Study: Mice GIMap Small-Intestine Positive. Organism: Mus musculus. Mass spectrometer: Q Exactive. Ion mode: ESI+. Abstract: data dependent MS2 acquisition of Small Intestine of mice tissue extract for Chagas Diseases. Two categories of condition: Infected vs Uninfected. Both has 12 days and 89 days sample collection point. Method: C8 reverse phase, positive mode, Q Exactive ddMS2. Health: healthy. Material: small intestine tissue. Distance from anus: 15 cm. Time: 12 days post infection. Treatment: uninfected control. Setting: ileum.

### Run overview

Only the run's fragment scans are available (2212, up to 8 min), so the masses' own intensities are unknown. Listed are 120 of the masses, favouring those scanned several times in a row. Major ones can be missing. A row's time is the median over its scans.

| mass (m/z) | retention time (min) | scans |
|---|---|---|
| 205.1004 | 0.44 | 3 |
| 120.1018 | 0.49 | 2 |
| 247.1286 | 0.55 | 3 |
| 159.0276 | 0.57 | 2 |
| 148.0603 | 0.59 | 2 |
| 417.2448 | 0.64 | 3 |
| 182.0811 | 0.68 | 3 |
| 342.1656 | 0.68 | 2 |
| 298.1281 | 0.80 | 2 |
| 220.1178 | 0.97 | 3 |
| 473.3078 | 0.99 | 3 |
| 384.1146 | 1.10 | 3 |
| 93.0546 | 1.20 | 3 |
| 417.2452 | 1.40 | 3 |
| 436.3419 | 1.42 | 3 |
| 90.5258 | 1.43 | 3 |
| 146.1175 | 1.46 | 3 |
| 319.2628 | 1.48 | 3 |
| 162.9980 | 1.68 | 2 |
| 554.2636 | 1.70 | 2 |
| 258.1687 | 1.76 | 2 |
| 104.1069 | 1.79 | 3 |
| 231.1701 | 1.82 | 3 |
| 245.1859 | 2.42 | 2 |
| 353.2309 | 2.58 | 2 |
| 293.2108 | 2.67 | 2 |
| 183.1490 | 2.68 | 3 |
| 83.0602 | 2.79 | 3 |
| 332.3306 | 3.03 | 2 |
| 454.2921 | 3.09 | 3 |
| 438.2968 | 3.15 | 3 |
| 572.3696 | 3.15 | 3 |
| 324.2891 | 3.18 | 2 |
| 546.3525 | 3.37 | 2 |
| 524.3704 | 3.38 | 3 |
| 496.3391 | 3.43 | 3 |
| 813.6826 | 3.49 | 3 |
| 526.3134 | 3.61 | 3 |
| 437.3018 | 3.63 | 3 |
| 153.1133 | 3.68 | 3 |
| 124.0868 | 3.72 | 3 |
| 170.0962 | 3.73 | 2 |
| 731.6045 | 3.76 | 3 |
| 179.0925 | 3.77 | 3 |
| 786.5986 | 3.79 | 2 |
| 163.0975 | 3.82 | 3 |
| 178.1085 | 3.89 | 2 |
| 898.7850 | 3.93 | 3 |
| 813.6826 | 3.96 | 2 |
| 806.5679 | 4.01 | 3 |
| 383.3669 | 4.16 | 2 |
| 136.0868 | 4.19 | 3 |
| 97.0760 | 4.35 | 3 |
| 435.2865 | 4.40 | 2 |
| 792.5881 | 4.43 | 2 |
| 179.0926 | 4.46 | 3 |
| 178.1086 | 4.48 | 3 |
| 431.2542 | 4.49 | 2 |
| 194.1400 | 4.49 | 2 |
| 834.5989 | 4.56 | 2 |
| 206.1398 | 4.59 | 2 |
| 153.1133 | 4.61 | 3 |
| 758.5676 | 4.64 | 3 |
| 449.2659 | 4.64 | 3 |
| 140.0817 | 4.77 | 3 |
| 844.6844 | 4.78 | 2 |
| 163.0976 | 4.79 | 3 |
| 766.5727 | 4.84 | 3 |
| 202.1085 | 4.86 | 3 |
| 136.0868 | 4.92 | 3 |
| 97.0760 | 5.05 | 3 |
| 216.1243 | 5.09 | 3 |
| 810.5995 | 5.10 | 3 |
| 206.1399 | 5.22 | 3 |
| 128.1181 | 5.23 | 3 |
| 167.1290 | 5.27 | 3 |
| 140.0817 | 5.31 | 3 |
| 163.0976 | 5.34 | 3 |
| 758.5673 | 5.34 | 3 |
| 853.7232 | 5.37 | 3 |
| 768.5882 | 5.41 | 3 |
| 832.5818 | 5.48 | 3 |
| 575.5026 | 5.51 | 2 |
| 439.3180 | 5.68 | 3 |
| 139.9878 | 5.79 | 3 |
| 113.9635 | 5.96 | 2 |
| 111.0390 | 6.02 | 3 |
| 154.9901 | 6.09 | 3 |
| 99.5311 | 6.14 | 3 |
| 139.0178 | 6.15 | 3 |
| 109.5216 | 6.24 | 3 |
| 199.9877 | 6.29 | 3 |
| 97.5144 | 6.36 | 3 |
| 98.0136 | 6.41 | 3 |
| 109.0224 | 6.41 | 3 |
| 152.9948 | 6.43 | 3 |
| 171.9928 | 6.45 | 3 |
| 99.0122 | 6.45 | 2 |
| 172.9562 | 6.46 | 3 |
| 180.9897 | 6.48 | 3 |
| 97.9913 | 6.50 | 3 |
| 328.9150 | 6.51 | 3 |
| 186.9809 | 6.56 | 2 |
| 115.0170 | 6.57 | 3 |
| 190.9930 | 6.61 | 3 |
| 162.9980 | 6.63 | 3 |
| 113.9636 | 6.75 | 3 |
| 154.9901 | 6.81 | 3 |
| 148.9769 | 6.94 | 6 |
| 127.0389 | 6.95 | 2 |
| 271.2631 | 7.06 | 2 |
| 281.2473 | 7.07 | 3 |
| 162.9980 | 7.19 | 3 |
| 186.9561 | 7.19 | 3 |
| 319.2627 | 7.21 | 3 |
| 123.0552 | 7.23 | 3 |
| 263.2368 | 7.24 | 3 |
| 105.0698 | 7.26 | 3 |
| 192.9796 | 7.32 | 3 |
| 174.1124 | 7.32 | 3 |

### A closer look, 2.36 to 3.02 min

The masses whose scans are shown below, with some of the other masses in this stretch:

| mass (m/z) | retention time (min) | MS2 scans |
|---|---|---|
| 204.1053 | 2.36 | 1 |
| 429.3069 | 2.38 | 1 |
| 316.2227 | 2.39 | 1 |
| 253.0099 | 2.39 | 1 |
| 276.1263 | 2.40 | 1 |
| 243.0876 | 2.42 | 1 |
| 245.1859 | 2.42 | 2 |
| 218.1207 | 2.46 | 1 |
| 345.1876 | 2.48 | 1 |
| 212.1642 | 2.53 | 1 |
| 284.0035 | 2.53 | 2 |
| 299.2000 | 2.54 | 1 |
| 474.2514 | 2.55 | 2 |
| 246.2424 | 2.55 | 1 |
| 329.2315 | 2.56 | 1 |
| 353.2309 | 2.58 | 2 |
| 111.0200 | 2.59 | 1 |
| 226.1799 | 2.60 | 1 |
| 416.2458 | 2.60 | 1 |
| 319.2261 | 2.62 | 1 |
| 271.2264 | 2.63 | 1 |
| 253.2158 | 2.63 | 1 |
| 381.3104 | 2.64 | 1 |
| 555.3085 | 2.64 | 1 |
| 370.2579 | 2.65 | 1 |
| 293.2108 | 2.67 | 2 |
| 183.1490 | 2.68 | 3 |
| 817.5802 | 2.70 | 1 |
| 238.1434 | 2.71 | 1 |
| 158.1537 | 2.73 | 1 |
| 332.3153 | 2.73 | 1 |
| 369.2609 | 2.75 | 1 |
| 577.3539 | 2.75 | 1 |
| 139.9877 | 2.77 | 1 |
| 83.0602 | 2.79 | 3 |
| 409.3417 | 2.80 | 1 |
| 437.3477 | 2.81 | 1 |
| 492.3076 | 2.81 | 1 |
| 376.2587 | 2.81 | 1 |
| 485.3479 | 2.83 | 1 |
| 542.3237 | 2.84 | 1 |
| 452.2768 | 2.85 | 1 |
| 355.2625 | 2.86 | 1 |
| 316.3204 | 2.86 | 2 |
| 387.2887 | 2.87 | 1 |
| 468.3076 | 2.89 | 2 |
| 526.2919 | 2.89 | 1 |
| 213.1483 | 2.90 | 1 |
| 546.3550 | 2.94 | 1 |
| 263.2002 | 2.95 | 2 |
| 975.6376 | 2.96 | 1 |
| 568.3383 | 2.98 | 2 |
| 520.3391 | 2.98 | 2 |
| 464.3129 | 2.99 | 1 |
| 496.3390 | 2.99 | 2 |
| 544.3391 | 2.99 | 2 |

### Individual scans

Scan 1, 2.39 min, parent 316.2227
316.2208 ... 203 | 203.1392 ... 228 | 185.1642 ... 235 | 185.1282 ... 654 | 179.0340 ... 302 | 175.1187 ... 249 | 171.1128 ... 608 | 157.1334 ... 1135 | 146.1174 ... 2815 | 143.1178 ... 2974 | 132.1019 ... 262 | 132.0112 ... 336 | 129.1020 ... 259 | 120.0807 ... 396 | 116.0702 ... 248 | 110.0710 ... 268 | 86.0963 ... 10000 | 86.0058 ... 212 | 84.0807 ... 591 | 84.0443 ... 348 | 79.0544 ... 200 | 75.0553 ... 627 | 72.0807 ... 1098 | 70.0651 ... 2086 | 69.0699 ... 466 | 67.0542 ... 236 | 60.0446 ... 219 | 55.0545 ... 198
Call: Likely formula C15H29N3O4 ([M+H]+, ion C15H30N3O4+). Confidence 0.93.
Peak formulas, by exact mass: 316.2208 = C15H30N3O4+ (precursor); 185.1282 = C9H17N2O2+; 171.1128 = C8H15N2O2+; 157.1334 = C8H17N2O+; 146.1174 = C7H16NO2+; 143.1178 = C7H15N2O+; 86.0963 = C5H12N+; 84.0807 = C5H10N+; 75.0553 = C2H7N2O+; 72.0807 = C4H10N+; 70.0651 = C4H8N+; 69.0699 = C5H9+

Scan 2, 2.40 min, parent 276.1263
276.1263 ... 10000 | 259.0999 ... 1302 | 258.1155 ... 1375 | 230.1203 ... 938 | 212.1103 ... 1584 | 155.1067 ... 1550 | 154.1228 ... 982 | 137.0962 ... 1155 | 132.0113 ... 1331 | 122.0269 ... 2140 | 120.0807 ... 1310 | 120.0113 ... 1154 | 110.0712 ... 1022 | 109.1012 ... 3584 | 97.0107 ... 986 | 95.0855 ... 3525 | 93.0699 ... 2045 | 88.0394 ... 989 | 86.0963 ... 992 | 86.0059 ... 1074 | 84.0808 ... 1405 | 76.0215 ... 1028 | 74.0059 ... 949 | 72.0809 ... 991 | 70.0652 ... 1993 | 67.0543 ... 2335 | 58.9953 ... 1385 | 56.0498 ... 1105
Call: The ion is C12H22NO4S+. Confidence 0.94. Likely class: Carboxylic acids and derivatives.
Peak formulas, by exact mass: 276.1263 = C12H22NO4S+ (precursor); 259.0999 = C12H19O4S+ (NH3 lost); 258.1155 = C12H20NO3S+ (H2O lost); 230.1203 = C11H20NO2S+ (CH2O2 lost); 212.1103 = C11H18NOS+ (CH2O2 + H2O lost); 155.1067 = C9H15O2+; 154.1228 = C9H16NO+; 137.0962 = C9H13O+; 132.0113 = C4H6NO2S+; 122.0269 = C3H8NO2S+; 120.0807 = C8H10N+; 120.0113 = C3H6NO2S+; 109.1012 = C8H13+; 97.0107 = C5H5S+; 95.0855 = C7H11+; 93.0699 = C7H9+; 88.0394 = C3H6NO2+; 86.0963 = C5H12N+; 86.0059 = C3H4NS+; 84.0808 = C5H10N+; 76.0215 = C2H6NS+; 74.0059 = C2H4NS+; 72.0809 = C4H10N+; 70.0652 = C4H8N+; 67.0543 = C5H7+; 58.9953 = C2H3S+; 56.0498 = C3H6N+
Possible structures for C12H21NO4S [M+H]+ (probability): 2-(7-carboxyheptyl)-1,3-thiazolidine-4-carboxylic acid, O=C(O)CCCCCCCC1NC(C(=O)O)CS1 41%; something else 59%

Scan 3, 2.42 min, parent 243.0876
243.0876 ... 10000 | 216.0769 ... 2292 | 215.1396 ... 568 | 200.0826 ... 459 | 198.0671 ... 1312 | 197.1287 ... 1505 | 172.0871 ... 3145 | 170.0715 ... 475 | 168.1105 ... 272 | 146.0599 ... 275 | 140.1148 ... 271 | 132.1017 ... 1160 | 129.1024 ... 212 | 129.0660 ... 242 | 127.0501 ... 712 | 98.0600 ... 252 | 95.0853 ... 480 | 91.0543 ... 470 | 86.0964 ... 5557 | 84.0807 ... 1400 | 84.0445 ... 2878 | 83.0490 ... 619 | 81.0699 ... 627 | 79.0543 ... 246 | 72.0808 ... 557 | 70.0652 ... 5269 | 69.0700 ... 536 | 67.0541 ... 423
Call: [M+H]+ of C12H10N4O2, probably lumichrome, Cc1cc2nc3[nH]c(=O)[nH]c(=O)c3nc2cc1C.

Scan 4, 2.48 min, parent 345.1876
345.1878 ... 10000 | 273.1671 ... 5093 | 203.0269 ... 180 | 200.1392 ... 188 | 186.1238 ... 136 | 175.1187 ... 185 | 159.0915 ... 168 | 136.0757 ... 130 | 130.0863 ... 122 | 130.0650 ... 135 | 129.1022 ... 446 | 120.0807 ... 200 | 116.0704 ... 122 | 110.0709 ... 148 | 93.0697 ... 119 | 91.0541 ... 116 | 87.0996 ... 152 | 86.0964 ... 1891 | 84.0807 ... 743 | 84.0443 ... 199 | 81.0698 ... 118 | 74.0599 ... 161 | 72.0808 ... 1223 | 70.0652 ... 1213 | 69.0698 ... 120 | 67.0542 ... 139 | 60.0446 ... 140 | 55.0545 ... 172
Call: Small ions: 129.1022 C6H13N2O+, 86.0964 C5H12N+, 84.0807 C5H10N+, 72.0808 C4H10N+, 70.0652 C4H8N+. Often a marker: 86.0964 (leucine or isoleucine immonium), 70.0652 (proline immonium); isomers are possible. Formula candidates: C13H25N6O5+, score 0.37. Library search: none.

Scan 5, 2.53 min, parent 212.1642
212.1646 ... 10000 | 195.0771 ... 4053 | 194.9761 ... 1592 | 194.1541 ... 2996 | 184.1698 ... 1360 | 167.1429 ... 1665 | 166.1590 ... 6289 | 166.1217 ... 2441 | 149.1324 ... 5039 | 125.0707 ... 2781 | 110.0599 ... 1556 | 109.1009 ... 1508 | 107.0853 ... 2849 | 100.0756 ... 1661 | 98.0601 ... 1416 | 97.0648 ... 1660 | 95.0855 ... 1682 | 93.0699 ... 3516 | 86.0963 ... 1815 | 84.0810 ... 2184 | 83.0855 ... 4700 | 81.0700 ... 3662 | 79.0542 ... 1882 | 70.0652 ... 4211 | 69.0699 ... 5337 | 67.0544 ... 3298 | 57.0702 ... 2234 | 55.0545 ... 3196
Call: The ion is C12H22NO2+. Confidence 0.97.
Peak formulas, by exact mass: 212.1646 = C12H22NO2+ (precursor); 194.1541 = C12H20NO+ (H2O lost); 184.1698 = C11H22NO+ (CO lost); 167.1429 = C11H19O+ (CH3NO lost); 166.1590 = C11H20N+ (CH2O2 lost); 166.1217 = C10H16NO+ (C2H6O lost); 149.1324 = C11H17+ (CH5NO2 lost); 110.0599 = C6H8NO+; 109.1009 = C8H13+; 107.0853 = C8H11+; 100.0756 = C5H10NO+; 98.0601 = C5H8NO+; 97.0648 = C6H9O+; 95.0855 = C7H11+; 93.0699 = C7H9+; 86.0963 = C5H12N+; 84.0810 = C5H10N+; 83.0855 = C6H11+; 81.0700 = C6H9+; 79.0542 = C6H7+; 70.0652 = C4H8N+; 69.0699 = C5H9+; 67.0544 = C5H7+; 57.0702 = C4H9+; 55.0545 = C4H7+

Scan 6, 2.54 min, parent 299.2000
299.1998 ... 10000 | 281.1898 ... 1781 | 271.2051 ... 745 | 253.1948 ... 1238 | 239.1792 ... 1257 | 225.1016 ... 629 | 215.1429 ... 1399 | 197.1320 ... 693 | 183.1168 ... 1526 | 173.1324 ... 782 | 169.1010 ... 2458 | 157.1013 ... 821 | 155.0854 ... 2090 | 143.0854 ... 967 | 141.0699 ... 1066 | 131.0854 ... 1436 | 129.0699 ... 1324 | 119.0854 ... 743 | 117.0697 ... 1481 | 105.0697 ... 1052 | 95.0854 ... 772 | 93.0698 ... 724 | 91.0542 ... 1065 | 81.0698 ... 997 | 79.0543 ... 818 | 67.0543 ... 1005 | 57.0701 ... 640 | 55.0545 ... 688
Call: The ion is C20H27O2+. Confidence 1.00.
Peak formulas, by exact mass: 299.1998 = C20H27O2+ (precursor); 281.1898 = C20H25O+ (H2O lost); 271.2051 = C19H27O+ (CO lost); 253.1948 = C19H25+ (CH2O2 lost); 239.1792 = C18H23+ (C2H4O2 lost); 215.1429 = C15H19O+ (C5H8O lost); 197.1320 = C15H17+; 183.1168 = C14H15+; 173.1324 = C13H17+; 169.1010 = C13H13+; 157.1013 = C12H13+; 155.0854 = C12H11+; 143.0854 = C11H11+; 141.0699 = C11H9+; 131.0854 = C10H11+; 129.0699 = C10H9+; 119.0854 = C9H11+; 117.0697 = C9H9+; 105.0697 = C8H9+; 95.0854 = C7H11+; 93.0698 = C7H9+; 91.0542 = C7H7+; 81.0698 = C6H9+; 79.0543 = C6H7+; 67.0543 = C5H7+; 57.0701 = C4H9+; 55.0545 = C4H7+

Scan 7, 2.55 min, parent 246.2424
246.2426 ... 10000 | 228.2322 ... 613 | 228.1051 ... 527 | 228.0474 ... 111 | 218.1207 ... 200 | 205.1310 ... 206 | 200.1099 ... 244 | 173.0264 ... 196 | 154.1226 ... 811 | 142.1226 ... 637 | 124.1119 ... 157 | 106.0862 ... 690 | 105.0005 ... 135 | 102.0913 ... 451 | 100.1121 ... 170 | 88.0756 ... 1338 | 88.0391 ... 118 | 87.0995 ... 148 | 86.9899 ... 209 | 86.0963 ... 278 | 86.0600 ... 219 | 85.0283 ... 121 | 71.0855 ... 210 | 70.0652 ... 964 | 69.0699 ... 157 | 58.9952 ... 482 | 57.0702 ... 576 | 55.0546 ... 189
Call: The ion is C14H32NO2+. Confidence 1.00.
Peak formulas, by exact mass: 246.2426 = C14H32NO2+ (precursor); 228.2322 = C14H30NO+ (H2O lost); 124.1119 = C8H14N+; 106.0862 = C4H12NO2+; 102.0913 = C5H12NO+; 100.1121 = C6H14N+; 88.0756 = C4H10NO+; 86.0963 = C5H12N+; 86.0600 = C4H8NO+; 71.0855 = C5H11+; 70.0652 = C4H8N+; 69.0699 = C5H9+; 57.0702 = C4H9+; 55.0546 = C4H7+

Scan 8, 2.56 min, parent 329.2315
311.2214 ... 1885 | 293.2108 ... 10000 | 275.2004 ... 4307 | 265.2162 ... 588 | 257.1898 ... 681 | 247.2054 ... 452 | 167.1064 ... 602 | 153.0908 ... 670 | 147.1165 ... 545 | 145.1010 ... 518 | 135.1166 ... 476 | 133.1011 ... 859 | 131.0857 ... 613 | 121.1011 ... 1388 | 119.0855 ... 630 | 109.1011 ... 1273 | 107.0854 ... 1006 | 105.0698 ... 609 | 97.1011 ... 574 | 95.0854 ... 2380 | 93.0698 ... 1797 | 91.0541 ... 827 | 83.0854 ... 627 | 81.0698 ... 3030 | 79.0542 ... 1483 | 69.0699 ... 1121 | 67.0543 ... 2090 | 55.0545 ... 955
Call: The ion is C18H33O5+. Confidence 1.00. Likely class: Fatty Acyls.
Peak formulas, by exact mass: 311.2214 = C18H31O4+ (H2O lost); 293.2108 = C18H29O3+ (2 H2O lost); 275.2004 = C18H27O2+ (3 H2O lost); 265.2162 = C17H29O2+ (CH2O2 + H2O lost); 257.1898 = C18H25O+; 247.2054 = C17H27O+; 167.1064 = C10H15O2+; 153.0908 = C9H13O2+; 147.1165 = C11H15+; 145.1010 = C11H13+; 135.1166 = C10H15+; 133.1011 = C10H13+; 131.0857 = C10H11+; 121.1011 = C9H13+; 119.0855 = C9H11+; 109.1011 = C8H13+; 107.0854 = C8H11+; 105.0698 = C8H9+; 97.1011 = C7H13+; 95.0854 = C7H11+; 93.0698 = C7H9+; 91.0541 = C7H7+; 83.0854 = C6H11+; 81.0698 = C6H9+; 79.0542 = C6H7+; 69.0699 = C5H9+; 67.0543 = C5H7+; 55.0545 = C4H7+

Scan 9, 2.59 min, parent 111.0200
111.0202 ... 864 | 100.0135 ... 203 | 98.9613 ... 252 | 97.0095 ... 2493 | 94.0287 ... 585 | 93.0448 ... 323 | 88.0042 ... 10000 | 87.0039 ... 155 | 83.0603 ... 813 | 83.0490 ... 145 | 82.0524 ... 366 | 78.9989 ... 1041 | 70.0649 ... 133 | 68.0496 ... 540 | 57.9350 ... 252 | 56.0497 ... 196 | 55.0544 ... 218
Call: No formula scored well. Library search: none.

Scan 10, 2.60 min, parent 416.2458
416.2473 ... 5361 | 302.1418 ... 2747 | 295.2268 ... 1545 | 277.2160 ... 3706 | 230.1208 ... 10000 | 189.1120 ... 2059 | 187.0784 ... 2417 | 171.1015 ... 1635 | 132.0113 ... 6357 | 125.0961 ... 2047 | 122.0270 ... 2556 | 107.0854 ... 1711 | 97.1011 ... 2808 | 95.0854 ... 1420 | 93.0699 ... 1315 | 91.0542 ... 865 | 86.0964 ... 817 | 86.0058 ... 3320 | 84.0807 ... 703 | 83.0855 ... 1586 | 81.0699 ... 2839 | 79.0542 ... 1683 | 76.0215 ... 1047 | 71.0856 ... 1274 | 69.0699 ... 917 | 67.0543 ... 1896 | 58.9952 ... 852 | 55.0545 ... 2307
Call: Likely formula C21H37NO5S ([M+H]+, ion C21H38NO5S+). Confidence 0.74.
Peak formulas, by exact mass: 416.2473 = C21H38NO5S+ (precursor); 302.1418 = C14H24NO4S+; 295.2268 = C18H31O3+; 277.2160 = C18H29O2+; 230.1208 = C11H20NO2S+; 189.1120 = C9H17O4+; 187.0784 = C9H15O2S+; 171.1015 = C9H15O3+; 132.0113 = C4H6NO2S+; 125.0961 = C8H13O+; 122.0270 = C3H8NO2S+; 107.0854 = C8H11+; 97.1011 = C7H13+; 95.0854 = C7H11+; 93.0699 = C7H9+; 91.0542 = C7H7+; 86.0964 = C5H12N+; 86.0058 = C3H4NS+; 84.0807 = C5H10N+; 83.0855 = C6H11+; 81.0699 = C6H9+; 79.0542 = C6H7+; 76.0215 = C2H6NS+; 71.0856 = C5H11+; 69.0699 = C5H9+; 67.0543 = C5H7+; 58.9952 = C2H3S+; 55.0545 = C4H7+

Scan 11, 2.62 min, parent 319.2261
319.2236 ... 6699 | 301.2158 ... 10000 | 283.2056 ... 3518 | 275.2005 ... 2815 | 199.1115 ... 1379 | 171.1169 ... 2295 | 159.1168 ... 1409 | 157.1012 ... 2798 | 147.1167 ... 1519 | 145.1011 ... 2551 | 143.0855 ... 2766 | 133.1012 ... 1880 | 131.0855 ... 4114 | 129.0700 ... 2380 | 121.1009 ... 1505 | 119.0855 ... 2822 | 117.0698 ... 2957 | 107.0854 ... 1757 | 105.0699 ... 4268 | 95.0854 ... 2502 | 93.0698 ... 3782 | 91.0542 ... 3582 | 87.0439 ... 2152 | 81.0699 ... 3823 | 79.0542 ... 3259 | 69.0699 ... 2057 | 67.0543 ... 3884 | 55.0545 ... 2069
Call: [M+H-H2O]+ of PGB1 (C20H32O4); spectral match. C(=CC(O)CCCCC)C1=C(CCCCCCC(=O)O)C(=O)CC1. Belongs to Fatty Acyls.
Peak formulas, by exact mass: 319.2236 = C20H31O3+ (precursor); 301.2158 = C20H29O2+ (H2O lost); 283.2056 = C20H27O+ (2 H2O lost); 275.2005 = C18H27O2+ (C2H4O lost); 171.1169 = C13H15+; 159.1168 = C12H15+; 157.1012 = C12H13+; 147.1167 = C11H15+; 145.1011 = C11H13+; 143.0855 = C11H11+; 133.1012 = C10H13+; 131.0855 = C10H11+; 129.0700 = C10H9+; 121.1009 = C9H13+; 119.0855 = C9H11+; 117.0698 = C9H9+; 107.0854 = C8H11+; 105.0699 = C8H9+; 95.0854 = C7H11+; 93.0698 = C7H9+; 91.0542 = C7H7+; 87.0439 = C4H7O2+; 81.0699 = C6H9+; 79.0542 = C6H7+; 69.0699 = C5H9+; 67.0543 = C5H7+; 55.0545 = C4H7+

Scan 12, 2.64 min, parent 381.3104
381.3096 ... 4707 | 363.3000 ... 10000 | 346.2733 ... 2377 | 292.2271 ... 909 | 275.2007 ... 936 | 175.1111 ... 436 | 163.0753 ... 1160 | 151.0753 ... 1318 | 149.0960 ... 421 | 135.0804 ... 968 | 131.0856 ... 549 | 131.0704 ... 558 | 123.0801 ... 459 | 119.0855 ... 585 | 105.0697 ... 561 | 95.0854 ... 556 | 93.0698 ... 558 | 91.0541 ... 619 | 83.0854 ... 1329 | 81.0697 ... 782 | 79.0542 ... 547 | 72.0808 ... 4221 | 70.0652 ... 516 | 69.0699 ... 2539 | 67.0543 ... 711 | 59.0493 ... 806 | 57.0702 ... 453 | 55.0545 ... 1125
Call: Ion formula probably C22H41N2O3+. Confidence 0.56.
Peak formulas, by exact mass: 381.3096 = C22H41N2O3+ (precursor); 363.3000 = C22H39N2O2+ (H2O lost); 346.2733 = C22H36NO2+ (H2O + NH3 lost); 292.2271 = C18H30NO2+ (C4H11NO lost); 175.1111 = C12H15O+; 163.0753 = C10H11O2+; 151.0753 = C9H11O2+; 149.0960 = C10H13O+; 135.0804 = C9H11O+; 131.0856 = C10H11+; 131.0704 = C6H11O3+; 123.0801 = C8H11O+; 119.0855 = C9H11+; 105.0697 = C8H9+; 95.0854 = C7H11+; 93.0698 = C7H9+; 91.0541 = C7H7+; 83.0854 = C6H11+; 81.0697 = C6H9+; 79.0542 = C6H7+; 72.0808 = C4H10N+; 70.0652 = C4H8N+; 69.0699 = C5H9+; 67.0543 = C5H7+; 59.0493 = C3H7O+; 57.0702 = C4H9+; 55.0545 = C4H7+

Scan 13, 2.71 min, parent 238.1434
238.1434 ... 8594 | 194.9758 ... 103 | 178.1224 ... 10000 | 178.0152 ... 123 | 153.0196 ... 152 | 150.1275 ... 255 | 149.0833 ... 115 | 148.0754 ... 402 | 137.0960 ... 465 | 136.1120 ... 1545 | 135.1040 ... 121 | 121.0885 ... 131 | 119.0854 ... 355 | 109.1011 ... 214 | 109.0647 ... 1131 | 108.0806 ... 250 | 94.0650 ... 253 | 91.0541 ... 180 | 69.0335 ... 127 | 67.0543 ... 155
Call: Likely formula C13H19NO3 ([M+H]+, ion C13H20NO3+). Confidence 0.88.
Peak formulas, by exact mass: 238.1434 = C13H20NO3+ (precursor); 178.1224 = C11H16NO+ (C2H4O2 lost); 148.0754 = C9H10NO+ (C4H10O2 lost); 137.0960 = C9H13O+; 136.1120 = C9H14N+; 109.0647 = C7H9O+

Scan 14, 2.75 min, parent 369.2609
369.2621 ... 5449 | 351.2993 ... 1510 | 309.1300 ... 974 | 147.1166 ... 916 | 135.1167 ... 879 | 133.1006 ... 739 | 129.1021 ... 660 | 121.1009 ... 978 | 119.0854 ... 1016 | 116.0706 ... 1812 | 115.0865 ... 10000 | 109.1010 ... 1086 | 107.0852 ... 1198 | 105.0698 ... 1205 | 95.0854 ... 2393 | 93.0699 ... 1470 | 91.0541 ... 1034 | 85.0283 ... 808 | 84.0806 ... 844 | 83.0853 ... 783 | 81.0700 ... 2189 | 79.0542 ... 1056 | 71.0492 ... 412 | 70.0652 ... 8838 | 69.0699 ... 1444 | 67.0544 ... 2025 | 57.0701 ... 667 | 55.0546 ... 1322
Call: Small ions: 147.1166 C11H15+, 135.1167 C10H15+, 133.1006 C10H13+, 129.1021 C6H13N2O+, 121.1009 C9H13+, 119.0854 C9H11+, 116.0706 C5H10NO2+, 115.0865 C5H11N2O+, 109.1010 C8H13+, 107.0852 C8H11+, 105.0698 C8H9+, 95.0854 C7H11+, 93.0699 C7H9+, 91.0541 C7H7+, 85.0283 C4H5O2+, 84.0806 C5H10N+, 83.0853 C6H11+, 81.0700 C6H9+, 79.0542 C6H7+, 70.0652 C4H8N+, 69.0699 C5H9+, 67.0544 C5H7+, 57.0701 C4H9+, 55.0546 C4H7+. Often a marker: 70.0652 (proline immonium); isomers are possible. Formula candidates: C17H33N6O3+, score 0.10. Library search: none.

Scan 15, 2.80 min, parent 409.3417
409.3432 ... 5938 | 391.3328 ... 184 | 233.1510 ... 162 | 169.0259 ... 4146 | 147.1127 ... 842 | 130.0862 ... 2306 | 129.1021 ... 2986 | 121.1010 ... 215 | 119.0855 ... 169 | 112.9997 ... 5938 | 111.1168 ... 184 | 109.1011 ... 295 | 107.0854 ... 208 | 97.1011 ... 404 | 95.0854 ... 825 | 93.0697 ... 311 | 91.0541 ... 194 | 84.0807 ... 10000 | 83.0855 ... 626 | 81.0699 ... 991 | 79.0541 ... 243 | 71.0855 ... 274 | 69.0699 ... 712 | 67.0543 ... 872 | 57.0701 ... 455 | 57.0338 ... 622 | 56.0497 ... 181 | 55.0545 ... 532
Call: Likely the lipid FA 18:2 amide of lysine (C24H44N2O3, [M+H]+). Confidence 0.72.
Peak formulas, by exact mass: 409.3432 = C24H45N2O3+ (precursor); 147.1127 = C6H15N2O2+; 130.0862 = C6H12NO2+; 129.1021 = C6H13N2O+; 97.1011 = C7H13+; 95.0854 = C7H11+; 84.0807 = C5H10N+; 83.0855 = C6H11+; 81.0699 = C6H9+; 69.0699 = C5H9+; 67.0543 = C5H7+; 57.0701 = C4H9+; 57.0338 = C3H5O+; 55.0545 = C4H7+

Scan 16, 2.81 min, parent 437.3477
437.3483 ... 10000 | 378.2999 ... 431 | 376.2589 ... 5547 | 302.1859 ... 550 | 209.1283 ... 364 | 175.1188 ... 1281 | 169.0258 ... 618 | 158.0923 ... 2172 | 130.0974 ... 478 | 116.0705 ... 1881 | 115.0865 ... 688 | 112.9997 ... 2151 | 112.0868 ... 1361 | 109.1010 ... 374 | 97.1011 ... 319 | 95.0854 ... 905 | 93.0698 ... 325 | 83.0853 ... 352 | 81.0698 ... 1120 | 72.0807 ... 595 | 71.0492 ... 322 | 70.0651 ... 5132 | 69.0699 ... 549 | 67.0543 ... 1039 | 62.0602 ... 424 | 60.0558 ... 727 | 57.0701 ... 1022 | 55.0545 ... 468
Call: A weak lead: FA 18:2 amide of arginine, C24H44N4O3, [M+H]+. Confidence 0.52.
Peak formulas, by exact mass: 437.3483 = C24H45N4O3+ (precursor); 378.2999 = C23H40NO3+ (CH5N3 lost); 209.1283 = C11H17N2O2+; 175.1188 = C6H15N4O2+; 158.0923 = C6H12N3O2+; 130.0974 = C5H12N3O+; 116.0705 = C5H10NO2+; 115.0865 = C5H11N2O+; 112.0868 = C5H10N3+; 109.1010 = C8H13+; 97.1011 = C7H13+; 95.0854 = C7H11+; 93.0698 = C7H9+; 83.0853 = C6H11+; 81.0698 = C6H9+; 72.0807 = C4H10N+; 71.0492 = C4H7O+; 70.0651 = C4H8N+; 69.0699 = C5H9+; 67.0543 = C5H7+; 62.0602 = C2H8NO+; 57.0701 = C4H9+; 55.0545 = C4H7+

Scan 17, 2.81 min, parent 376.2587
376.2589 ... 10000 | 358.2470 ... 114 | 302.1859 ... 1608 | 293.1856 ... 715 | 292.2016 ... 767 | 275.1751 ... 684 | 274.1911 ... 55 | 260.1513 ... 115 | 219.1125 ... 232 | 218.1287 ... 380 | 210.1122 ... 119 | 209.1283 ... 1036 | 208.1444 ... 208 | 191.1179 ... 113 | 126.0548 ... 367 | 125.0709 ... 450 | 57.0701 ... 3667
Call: The ion is C21H34N3O3+. Confidence 0.97. Likely class: Benzene and substituted derivatives.
Peak formulas, by exact mass: 376.2589 = C21H34N3O3+ (precursor); 302.1859 = C17H24N3O2+ (C4H10O lost); 293.1856 = C16H25N2O3+ (C5H9N lost); 292.2016 = C16H26N3O2+ (C5H8O lost); 275.1751 = C16H23N2O2+; 219.1125 = C12H15N2O2+; 218.1287 = C12H16N3O+; 209.1283 = C11H17N2O2+; 208.1444 = C11H18N3O+; 126.0548 = C6H8NO2+; 125.0709 = C6H9N2O+; 57.0701 = C4H9+

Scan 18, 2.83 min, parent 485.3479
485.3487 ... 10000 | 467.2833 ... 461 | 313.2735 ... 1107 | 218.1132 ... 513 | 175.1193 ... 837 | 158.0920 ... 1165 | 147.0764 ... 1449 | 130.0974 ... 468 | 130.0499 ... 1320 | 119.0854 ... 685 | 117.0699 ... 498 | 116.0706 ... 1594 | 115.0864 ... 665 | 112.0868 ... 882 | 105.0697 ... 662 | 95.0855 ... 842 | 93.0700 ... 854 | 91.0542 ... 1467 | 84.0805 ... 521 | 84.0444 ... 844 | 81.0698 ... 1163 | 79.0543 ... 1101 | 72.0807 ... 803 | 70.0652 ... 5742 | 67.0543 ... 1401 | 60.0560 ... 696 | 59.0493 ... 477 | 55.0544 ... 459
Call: Level 3: C28H44N4O3 | [M+H]+ | FA 22:6 amide of arginine or isomer. Double-bond position and branching are not determined. Belongs to N-acyl amide.
Peak formulas, by exact mass: 485.3487 = C28H45N4O3+ (precursor); 175.1193 = C6H15N4O2+; 158.0920 = C6H12N3O2+; 130.0974 = C5H12N3O+; 119.0854 = C9H11+; 117.0699 = C9H9+; 116.0706 = C5H10NO2+; 115.0864 = C5H11N2O+; 112.0868 = C5H10N3+; 105.0697 = C8H9+; 95.0855 = C7H11+; 93.0700 = C7H9+; 91.0542 = C7H7+; 81.0698 = C6H9+; 79.0543 = C6H7+; 72.0807 = C4H10N+; 70.0652 = C4H8N+; 67.0543 = C5H7+; 55.0544 = C4H7+

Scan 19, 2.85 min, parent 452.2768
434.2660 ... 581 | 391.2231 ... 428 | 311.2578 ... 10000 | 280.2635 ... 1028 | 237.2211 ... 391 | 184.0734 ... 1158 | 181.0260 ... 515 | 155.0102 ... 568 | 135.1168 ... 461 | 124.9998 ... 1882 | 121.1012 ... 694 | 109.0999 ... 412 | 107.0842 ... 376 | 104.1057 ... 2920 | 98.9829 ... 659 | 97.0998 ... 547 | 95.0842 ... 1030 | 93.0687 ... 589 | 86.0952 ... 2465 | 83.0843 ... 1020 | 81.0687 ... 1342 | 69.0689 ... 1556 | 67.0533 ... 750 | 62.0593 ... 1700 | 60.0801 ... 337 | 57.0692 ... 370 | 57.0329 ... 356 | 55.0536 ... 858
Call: The ion is C21H43NO7P+. Confidence 1.00. Likely class: Glycerophospholipids.
Peak formulas, by exact mass: 434.2660 = C21H41NO6P+ (H2O lost); 391.2231 = C19H36O6P+ (C2H7NO lost); 311.2578 = C19H35O3+; 280.2635 = C18H34NO+; 184.0734 = C5H15NO4P+; 181.0260 = C5H10O5P+; 155.0102 = C3H8O5P+; 135.1168 = C10H15+; 124.9998 = C2H6O4P+; 121.1012 = C9H13+; 69.0689 = C5H9+; 67.0533 = C5H7+; 62.0593 = C2H8NO+; 55.0536 = C4H7+

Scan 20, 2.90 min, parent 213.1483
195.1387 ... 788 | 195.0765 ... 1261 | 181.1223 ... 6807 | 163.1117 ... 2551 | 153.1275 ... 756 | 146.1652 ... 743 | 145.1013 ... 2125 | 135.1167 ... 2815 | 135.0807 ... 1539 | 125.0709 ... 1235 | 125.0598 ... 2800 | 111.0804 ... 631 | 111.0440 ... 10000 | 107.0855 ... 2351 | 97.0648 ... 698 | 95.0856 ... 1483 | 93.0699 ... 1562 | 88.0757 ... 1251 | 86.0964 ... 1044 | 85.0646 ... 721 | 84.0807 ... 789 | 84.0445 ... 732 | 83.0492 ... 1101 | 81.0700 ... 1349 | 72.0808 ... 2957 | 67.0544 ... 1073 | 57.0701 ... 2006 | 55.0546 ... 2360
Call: Formula only (level 4): ion C12H21O3+; adduct uncertain.
Peak formulas, by exact mass: 195.1387 = C12H19O2+ (H2O lost); 181.1223 = C11H17O2+ (CH4O lost); 163.1117 = C11H15O+; 153.1275 = C10H17O+ (C2H4O2 lost); 145.1013 = C11H13+; 135.1167 = C10H15+ (C2H6O3 lost); 135.0807 = C9H11O+; 125.0598 = C7H9O2+ (C5H12O lost); 111.0804 = C7H11O+; 111.0440 = C6H7O2+; 107.0855 = C8H11+; 97.0648 = C6H9O+; 95.0856 = C7H11+; 93.0699 = C7H9+; 85.0646 = C5H9O+; 83.0492 = C5H7O+; 81.0700 = C6H9+; 67.0544 = C5H7+; 57.0701 = C4H9+; 55.0546 = C4H7+

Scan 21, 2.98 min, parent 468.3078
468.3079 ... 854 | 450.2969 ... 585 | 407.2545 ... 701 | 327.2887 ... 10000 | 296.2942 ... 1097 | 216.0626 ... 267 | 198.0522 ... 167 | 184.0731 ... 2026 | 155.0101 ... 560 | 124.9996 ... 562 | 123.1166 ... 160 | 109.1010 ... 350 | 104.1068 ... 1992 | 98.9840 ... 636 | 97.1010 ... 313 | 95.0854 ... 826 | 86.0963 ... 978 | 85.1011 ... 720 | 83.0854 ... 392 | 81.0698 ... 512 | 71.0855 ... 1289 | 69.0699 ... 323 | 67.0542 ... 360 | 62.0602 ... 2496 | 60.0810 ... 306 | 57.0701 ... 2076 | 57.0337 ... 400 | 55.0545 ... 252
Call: The ion is C22H47NO7P+. Confidence 1.00. Likely class: Glycerophospholipids.
Peak formulas, by exact mass: 468.3079 = C22H47NO7P+ (precursor); 450.2969 = C22H45NO6P+ (H2O lost); 407.2545 = C20H40O6P+ (C2H7NO lost); 327.2887 = C20H39O3+; 296.2942 = C19H38NO+; 184.0731 = C5H15NO4P+; 155.0101 = C3H8O5P+; 124.9996 = C2H6O4P+; 104.1068 = C5H14NO+; 98.9840 = H4O4P+; 95.0854 = C7H11+; 86.0963 = C5H12N+; 85.1011 = C6H13+; 81.0698 = C6H9+; 71.0855 = C5H11+; 62.0602 = C2H8NO+; 57.0701 = C4H9+

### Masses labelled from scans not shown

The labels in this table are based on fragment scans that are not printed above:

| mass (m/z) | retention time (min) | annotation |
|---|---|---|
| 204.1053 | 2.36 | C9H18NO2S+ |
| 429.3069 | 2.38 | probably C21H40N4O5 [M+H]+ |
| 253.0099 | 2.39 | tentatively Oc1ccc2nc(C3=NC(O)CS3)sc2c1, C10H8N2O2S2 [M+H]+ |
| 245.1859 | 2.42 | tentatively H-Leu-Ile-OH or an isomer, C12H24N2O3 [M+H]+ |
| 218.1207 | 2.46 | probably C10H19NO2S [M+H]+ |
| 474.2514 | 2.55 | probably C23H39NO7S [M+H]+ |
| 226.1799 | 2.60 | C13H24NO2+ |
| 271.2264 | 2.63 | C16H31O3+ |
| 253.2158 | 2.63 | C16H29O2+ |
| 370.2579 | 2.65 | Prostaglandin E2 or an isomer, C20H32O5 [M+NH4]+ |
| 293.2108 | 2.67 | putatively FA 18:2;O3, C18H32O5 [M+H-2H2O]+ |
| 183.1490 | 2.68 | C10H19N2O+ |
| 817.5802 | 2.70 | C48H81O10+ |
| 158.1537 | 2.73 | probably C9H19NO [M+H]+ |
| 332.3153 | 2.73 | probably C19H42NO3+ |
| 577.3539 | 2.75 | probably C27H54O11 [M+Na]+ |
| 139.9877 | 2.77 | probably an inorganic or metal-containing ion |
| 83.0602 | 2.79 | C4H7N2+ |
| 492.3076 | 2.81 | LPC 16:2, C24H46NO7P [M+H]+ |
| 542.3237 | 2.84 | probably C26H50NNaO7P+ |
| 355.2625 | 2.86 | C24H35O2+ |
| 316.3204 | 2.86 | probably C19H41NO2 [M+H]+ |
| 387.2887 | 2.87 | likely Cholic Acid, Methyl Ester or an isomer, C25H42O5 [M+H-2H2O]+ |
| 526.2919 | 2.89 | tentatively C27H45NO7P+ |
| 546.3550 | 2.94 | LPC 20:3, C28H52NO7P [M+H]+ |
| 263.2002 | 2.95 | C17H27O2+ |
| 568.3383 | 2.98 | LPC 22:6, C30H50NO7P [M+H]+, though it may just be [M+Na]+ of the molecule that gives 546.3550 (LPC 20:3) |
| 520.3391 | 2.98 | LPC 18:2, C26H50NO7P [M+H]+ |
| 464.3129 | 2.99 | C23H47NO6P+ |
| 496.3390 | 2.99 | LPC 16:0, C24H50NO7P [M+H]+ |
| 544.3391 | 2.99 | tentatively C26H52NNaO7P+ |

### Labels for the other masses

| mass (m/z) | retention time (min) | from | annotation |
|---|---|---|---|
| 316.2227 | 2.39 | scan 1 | probably C15H29N3O4 [M+H]+ |
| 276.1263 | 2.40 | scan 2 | C12H22NO4S+ |
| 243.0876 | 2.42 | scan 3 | likely lumichrome, C12H10N4O2 [M+H]+ |
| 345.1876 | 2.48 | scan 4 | not assigned |
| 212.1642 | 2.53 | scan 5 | C12H22NO2+ |
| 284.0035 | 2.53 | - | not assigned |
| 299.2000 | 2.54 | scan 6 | C20H27O2+ |
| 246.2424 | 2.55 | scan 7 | C14H32NO2+ |
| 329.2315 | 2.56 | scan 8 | C18H33O5+ |
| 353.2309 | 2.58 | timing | probably [M+H]+ of the molecule that gives 370.2579 (Prostaglandin E2 or an isomer) |
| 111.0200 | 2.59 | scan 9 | not assigned |
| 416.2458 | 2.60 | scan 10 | probably C21H37NO5S [M+H]+ |
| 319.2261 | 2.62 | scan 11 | putatively PGB1, C20H32O4 [M+H-H2O]+ |
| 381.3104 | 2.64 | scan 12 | tentatively C22H41N2O3+ |
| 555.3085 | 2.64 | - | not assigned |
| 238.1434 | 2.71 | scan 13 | probably C13H19NO3 [M+H]+ |
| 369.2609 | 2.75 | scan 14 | not assigned |
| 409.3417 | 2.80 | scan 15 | likely FA 18:2 amide of lysine, C24H44N2O3 [M+H]+ |
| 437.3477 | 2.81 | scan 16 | tentatively FA 18:2 amide of arginine, C24H44N4O3 [M+H]+ |
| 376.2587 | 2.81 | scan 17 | C21H34N3O3+ |
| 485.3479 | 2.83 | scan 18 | tentatively FA 22:6 amide of arginine or an isomer, C28H44N4O3 [M+H]+ |
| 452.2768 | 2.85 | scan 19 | C21H43NO7P+ |
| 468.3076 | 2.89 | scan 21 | C22H47NO7P+ |
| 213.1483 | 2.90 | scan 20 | C12H21O3+ |
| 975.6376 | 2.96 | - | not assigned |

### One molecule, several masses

- At 2.65 min, 2 masses probably come from one molecule, Prostaglandin E2 or an isomer (C20H32O5): 370.2579 [M+NH4]+ and 353.2309 [M+H]+.